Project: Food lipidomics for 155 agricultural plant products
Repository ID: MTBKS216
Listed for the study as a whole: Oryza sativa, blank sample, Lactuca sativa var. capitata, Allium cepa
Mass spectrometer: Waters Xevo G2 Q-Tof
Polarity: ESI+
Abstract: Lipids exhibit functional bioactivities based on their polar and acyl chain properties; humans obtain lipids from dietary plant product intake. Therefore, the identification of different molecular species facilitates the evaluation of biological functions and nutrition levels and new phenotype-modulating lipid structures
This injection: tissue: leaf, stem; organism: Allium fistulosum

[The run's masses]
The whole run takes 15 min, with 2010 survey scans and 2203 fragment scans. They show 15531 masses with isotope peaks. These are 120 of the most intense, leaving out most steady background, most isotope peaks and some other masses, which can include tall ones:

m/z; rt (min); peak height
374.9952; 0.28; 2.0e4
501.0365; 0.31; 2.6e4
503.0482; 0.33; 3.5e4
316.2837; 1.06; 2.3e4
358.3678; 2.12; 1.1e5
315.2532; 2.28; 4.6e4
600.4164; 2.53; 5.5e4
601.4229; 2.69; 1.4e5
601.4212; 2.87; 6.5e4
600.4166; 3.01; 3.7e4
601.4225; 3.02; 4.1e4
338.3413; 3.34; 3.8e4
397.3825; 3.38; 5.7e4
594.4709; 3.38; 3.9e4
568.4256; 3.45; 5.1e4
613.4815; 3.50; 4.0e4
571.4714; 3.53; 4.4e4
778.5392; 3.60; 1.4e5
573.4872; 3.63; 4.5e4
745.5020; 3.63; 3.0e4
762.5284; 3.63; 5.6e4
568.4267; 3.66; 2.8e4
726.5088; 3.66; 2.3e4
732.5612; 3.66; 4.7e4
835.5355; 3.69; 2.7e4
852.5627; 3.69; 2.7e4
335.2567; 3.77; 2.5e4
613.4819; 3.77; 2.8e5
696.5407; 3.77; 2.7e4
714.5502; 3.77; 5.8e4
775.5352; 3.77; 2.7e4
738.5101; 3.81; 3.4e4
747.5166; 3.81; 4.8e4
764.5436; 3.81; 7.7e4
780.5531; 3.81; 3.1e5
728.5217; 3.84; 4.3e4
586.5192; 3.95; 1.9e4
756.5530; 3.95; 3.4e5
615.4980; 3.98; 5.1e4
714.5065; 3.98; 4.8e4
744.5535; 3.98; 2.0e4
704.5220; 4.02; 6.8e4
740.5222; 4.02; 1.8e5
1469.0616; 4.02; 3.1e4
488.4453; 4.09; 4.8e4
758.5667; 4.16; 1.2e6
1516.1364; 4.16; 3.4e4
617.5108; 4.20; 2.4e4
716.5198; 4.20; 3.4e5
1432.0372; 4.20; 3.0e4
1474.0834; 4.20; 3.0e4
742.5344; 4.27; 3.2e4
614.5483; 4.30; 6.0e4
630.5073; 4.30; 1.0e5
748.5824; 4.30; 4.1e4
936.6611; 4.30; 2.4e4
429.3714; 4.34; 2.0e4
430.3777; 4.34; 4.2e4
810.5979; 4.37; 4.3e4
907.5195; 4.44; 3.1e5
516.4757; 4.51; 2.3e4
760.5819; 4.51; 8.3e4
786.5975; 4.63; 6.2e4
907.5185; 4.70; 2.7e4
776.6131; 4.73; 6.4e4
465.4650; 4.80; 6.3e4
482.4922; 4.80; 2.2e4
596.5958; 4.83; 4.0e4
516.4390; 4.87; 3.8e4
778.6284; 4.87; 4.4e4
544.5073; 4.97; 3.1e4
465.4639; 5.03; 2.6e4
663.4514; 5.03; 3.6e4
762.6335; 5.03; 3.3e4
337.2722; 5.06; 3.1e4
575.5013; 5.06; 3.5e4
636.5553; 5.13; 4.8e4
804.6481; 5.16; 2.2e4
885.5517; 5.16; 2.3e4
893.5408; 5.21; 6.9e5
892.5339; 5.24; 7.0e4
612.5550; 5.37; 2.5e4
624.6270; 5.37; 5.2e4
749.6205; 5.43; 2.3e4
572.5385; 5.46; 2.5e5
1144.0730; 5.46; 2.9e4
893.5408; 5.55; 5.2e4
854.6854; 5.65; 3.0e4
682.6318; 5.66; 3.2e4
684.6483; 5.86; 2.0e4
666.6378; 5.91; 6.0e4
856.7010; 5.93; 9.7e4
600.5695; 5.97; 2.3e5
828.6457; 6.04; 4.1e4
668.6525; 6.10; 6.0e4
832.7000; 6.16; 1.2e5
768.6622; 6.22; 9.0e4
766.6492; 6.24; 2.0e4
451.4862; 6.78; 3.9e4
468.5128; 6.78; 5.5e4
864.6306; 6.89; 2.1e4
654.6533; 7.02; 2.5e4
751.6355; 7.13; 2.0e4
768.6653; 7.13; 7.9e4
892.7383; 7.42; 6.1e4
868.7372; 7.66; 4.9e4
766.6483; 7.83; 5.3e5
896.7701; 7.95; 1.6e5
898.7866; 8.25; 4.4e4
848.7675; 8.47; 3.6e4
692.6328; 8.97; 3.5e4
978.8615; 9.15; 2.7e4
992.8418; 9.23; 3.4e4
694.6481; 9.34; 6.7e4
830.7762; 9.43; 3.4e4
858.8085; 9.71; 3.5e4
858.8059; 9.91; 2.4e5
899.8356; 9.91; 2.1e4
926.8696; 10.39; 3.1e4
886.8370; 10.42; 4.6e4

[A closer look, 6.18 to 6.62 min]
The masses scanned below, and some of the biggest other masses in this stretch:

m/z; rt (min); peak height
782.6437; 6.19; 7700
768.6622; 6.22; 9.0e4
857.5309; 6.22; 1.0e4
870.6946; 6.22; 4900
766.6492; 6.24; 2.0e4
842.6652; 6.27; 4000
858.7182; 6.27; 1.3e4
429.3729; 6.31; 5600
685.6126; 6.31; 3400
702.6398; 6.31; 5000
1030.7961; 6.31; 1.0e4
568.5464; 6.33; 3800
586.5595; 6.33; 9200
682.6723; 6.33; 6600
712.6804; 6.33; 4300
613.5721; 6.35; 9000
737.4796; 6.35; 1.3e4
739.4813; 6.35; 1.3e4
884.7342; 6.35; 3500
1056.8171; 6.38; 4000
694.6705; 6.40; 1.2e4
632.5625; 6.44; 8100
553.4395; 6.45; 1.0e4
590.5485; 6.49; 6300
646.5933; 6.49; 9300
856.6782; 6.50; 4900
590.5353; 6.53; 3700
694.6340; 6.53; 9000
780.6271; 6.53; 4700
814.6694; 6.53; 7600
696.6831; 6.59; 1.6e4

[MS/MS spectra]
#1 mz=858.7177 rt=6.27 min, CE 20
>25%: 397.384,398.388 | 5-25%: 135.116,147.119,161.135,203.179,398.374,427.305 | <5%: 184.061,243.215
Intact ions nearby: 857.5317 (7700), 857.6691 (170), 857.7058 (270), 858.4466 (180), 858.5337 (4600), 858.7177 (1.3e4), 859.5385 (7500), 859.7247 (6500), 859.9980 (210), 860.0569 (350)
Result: Sitoindoside II, CCCCCCCCC=CCCCCCCCC(=O)OCC1OC(OC2CCC3(C)C(=CCC4C3CCC3(C)C(C(C)CCC(CC)C(C)C)CCC43)C2)C(O)C(O)C1O or a close isomer (C53H92O7, [M+NH4]+). Likely class: Steroids and steroid derivatives.
Chance of each structure for C53H92O7 [M+NH4]+:
- Sitoindoside II, CCCCCCCCC=CCCCCCCCC(=O)OCC1OC(OC2CCC3(C)C(=CCC4C3CCC3(C)C(C(C)CCC(CC)C(C)C)CCC43)C2)C(O)C(O)C1O 39%
- none of these 61%
Annotated peaks:
- 427.305 = C24H43O6+
- 397.384 = C29H49+
- 203.179 = C15H23+
- 184.061 = C8H10NO4+
- 135.116 = C10H15+

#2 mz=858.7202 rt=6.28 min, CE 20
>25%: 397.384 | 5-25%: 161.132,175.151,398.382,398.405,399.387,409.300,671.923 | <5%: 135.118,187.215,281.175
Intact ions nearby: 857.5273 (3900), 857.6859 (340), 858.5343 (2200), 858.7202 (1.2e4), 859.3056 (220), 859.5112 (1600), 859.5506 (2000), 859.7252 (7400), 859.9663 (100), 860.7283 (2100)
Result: Likely Sitoindoside II, CCCCCCCCC=CCCCCCCCC(=O)OCC1OC(OC2CCC3(C)C(=CCC4C3CCC3(C)C(C(C)CCC(CC)C(C)C)CCC43)C2)C(O)C(O)C1O or a close isomer (C53H92O7, [M+NH4]+).
Chance of each structure for C53H92O7 [M+NH4]+:
- Sitoindoside II, CCCCCCCCC=CCCCCCCCC(=O)OCC1OC(OC2CCC3(C)C(=CCC4C3CCC3(C)C(C(C)CCC(CC)C(C)C)CCC43)C2)C(O)C(O)C1O 43%
- CCCCCCCCCCCCCCCCCCC(=O)OCC1OC(OC2CCC3(C)C(=CCC4C3CCC3(C)C(C(C)C=CC(C)C(C)C)CCC43)C2)C(O)C(O)C1O 4%
- CCCCCCCCCC=CCCCCCCCC(=O)OCC1OC(OC2CCC3(C)C(=CCC4C3CCC3(C)C(C(C)CCC(C)C(C)C)CCC43)C2)C(O)C(O)C1O 4%
- none of these 49%
Annotated peaks:
- 397.384 = C29H49+
- 281.175 = C16H25O4+
- 161.132 = C12H17+

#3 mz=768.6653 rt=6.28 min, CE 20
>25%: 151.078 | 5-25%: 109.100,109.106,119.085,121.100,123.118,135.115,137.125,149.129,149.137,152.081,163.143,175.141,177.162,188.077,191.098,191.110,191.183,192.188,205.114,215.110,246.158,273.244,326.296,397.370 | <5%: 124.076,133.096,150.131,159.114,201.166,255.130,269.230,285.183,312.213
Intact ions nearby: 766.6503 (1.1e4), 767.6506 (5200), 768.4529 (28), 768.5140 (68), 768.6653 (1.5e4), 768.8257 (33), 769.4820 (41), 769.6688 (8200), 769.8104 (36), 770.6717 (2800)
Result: Ion formula C53H86NO2+; adduct and structure open. A better scan would help confirm this. Some main peaks are unassigned, so the spectrum may be mixed.

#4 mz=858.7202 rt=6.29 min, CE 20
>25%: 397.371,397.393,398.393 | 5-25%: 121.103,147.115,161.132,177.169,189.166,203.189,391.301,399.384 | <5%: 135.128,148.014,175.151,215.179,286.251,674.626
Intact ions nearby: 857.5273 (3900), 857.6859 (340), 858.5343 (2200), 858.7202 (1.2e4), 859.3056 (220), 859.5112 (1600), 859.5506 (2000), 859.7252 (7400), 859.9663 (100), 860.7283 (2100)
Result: Best ion formula, uncertain: C53H96NO7+. Likely class: Steroids and steroid derivatives.
Annotated peaks:
- 674.626 = C40H84NO6+
- 399.384 = C25H51O3+
- 391.301 = C28H39O+
- 215.179 = C16H23+
- 161.132 = C12H17+

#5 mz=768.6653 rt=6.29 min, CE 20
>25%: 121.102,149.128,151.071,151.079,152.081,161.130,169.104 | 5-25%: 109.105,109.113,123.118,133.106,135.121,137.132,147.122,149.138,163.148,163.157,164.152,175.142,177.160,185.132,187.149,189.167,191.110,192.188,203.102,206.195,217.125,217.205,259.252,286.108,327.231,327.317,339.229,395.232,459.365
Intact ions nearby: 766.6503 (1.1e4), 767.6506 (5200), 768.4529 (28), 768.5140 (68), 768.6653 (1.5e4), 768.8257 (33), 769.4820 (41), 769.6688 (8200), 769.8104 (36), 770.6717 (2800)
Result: Ion formula C53H86NO2+; adduct and structure open. A better scan would help confirm this. Some main peaks are unassigned, so the spectrum may be mixed.

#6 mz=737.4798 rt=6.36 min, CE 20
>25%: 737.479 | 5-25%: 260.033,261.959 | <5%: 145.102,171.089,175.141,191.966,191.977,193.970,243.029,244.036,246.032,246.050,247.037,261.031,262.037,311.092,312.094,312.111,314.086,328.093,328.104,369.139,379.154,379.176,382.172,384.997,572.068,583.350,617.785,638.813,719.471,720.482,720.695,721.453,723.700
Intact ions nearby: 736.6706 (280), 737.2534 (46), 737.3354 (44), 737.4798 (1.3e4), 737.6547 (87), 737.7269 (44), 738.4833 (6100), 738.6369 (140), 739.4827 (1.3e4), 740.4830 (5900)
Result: Mass differences fit H2O to 719.471. Low-mass fragments fit 145.102 C11H13+.

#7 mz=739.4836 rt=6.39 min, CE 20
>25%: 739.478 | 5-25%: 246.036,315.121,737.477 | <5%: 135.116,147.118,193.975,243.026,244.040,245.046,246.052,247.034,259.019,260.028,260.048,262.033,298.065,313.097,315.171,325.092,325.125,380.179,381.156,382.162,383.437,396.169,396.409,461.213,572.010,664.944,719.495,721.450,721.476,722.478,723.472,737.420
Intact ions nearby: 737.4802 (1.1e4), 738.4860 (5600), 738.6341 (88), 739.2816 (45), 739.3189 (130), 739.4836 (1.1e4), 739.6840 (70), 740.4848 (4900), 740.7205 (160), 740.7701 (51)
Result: Mass differences fit H2O to 721.476. Low-mass fragments fit 147.118 C11H15+. Formula candidates: C43H67N2O8+ 0.13.

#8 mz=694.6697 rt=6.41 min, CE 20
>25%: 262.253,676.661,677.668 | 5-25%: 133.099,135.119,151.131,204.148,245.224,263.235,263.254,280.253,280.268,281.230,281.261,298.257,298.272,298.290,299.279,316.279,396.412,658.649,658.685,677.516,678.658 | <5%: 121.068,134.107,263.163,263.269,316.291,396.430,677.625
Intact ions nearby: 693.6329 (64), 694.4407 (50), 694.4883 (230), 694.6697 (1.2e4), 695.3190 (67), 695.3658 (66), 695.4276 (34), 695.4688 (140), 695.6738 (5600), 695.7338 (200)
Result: Best ion formula, uncertain: C44H88NO4+. A better scan would help confirm this.
Annotated peaks:
- 676.661 = C44H86NO3+ (loss of H2O)
- 658.649 = C44H84NO2+ (loss of 2 H2O)
- 298.272 = C18H36NO2+
- 263.235 = C18H31O+
- 262.253 = C18H32N+

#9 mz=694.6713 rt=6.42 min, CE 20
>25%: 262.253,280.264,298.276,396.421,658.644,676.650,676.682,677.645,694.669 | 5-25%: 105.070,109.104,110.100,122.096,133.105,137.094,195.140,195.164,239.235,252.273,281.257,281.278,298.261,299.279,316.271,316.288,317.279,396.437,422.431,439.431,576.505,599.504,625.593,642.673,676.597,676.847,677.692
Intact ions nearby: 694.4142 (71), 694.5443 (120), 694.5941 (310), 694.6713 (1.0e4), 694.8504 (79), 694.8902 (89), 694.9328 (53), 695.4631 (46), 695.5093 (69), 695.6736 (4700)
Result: Best ion formula, uncertain: C44H88NO4+.

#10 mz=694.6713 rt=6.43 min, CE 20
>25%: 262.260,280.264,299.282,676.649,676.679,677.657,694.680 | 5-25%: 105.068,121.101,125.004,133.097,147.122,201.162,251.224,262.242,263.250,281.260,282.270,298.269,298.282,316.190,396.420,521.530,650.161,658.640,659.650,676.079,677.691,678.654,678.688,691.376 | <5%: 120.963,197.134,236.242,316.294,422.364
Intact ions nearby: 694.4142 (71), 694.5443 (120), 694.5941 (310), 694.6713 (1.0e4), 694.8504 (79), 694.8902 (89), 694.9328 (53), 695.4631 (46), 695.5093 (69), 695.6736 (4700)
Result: Best ion formula, uncertain: C44H88NO4+. A better scan would help confirm this. Some main peaks are unassigned, so the spectrum may be mixed.

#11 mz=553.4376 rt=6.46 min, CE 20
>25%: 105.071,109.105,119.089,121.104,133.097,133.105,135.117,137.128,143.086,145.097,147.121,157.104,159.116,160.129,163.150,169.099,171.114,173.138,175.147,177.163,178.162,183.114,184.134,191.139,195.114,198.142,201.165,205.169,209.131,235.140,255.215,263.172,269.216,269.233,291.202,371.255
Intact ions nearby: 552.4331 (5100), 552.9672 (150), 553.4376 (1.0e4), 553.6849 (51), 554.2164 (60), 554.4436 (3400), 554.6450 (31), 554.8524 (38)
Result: Best ion formula, uncertain: C40H57O+. A better scan would help confirm this. Some main peaks are unassigned, so the spectrum may be mixed.

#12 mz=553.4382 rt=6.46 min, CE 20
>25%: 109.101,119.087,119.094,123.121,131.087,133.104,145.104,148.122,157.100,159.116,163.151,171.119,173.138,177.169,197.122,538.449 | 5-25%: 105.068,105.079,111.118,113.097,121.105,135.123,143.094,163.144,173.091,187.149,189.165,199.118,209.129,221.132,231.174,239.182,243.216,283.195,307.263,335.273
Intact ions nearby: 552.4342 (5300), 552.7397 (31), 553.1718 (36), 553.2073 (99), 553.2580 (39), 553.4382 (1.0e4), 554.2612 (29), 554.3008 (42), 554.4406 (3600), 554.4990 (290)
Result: Best ion formula, uncertain: C40H57O+. A better scan would help confirm this. Some main peaks are unassigned, so the spectrum may be mixed.

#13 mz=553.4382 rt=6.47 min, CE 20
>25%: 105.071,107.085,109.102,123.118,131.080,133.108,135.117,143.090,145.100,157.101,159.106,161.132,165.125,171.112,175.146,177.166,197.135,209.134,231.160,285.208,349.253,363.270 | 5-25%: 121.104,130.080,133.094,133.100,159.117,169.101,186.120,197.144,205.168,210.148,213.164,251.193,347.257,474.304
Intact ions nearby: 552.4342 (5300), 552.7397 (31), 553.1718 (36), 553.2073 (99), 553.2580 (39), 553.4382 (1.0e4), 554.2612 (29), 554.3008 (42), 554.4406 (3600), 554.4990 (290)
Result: Best ion formula, uncertain: C40H57O+. A better scan would help confirm this. Some main peaks are unassigned, so the spectrum may be mixed.

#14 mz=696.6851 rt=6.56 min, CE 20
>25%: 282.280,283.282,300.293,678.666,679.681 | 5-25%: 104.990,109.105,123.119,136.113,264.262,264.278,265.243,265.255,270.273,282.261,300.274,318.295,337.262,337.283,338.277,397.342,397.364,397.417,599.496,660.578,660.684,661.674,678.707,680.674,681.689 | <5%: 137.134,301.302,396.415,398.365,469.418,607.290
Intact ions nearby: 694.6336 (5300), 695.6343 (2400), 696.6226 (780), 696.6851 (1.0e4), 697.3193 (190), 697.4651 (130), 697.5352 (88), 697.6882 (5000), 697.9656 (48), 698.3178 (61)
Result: Best ion formula, uncertain: C44H90NO4+.

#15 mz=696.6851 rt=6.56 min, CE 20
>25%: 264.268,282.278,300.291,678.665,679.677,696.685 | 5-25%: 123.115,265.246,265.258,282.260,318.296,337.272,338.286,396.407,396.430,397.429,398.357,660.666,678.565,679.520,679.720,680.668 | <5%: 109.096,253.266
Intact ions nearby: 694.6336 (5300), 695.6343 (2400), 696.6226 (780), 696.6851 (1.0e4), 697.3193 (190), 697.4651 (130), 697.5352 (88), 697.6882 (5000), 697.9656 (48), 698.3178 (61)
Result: Best ion formula, uncertain: C44H90NO4+.

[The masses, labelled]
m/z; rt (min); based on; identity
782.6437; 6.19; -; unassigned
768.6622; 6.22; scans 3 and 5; probably C53H86NO2+ (the spectrum may be mixed)
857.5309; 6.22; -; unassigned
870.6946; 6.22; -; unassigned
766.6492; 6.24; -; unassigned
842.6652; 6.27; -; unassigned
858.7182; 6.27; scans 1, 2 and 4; Sitoindoside II or an isomer, C53H92O7 [M+NH4]+
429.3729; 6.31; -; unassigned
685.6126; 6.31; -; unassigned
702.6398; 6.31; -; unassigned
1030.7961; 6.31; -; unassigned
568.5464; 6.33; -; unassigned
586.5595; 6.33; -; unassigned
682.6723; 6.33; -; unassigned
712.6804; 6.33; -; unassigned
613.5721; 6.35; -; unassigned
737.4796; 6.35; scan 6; unassigned
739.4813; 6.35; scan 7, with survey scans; probably an isotope peak of 737.4796
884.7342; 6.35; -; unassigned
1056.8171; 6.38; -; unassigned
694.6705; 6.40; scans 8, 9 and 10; tentatively C44H88NO4+
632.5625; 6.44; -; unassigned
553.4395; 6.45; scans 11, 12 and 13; tentatively C40H57O+ (the spectrum may be mixed)
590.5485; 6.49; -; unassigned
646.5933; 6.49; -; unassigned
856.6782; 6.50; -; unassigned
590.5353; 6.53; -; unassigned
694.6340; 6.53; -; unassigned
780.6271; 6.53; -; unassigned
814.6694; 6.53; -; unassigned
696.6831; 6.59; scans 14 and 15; tentatively C44H90NO4+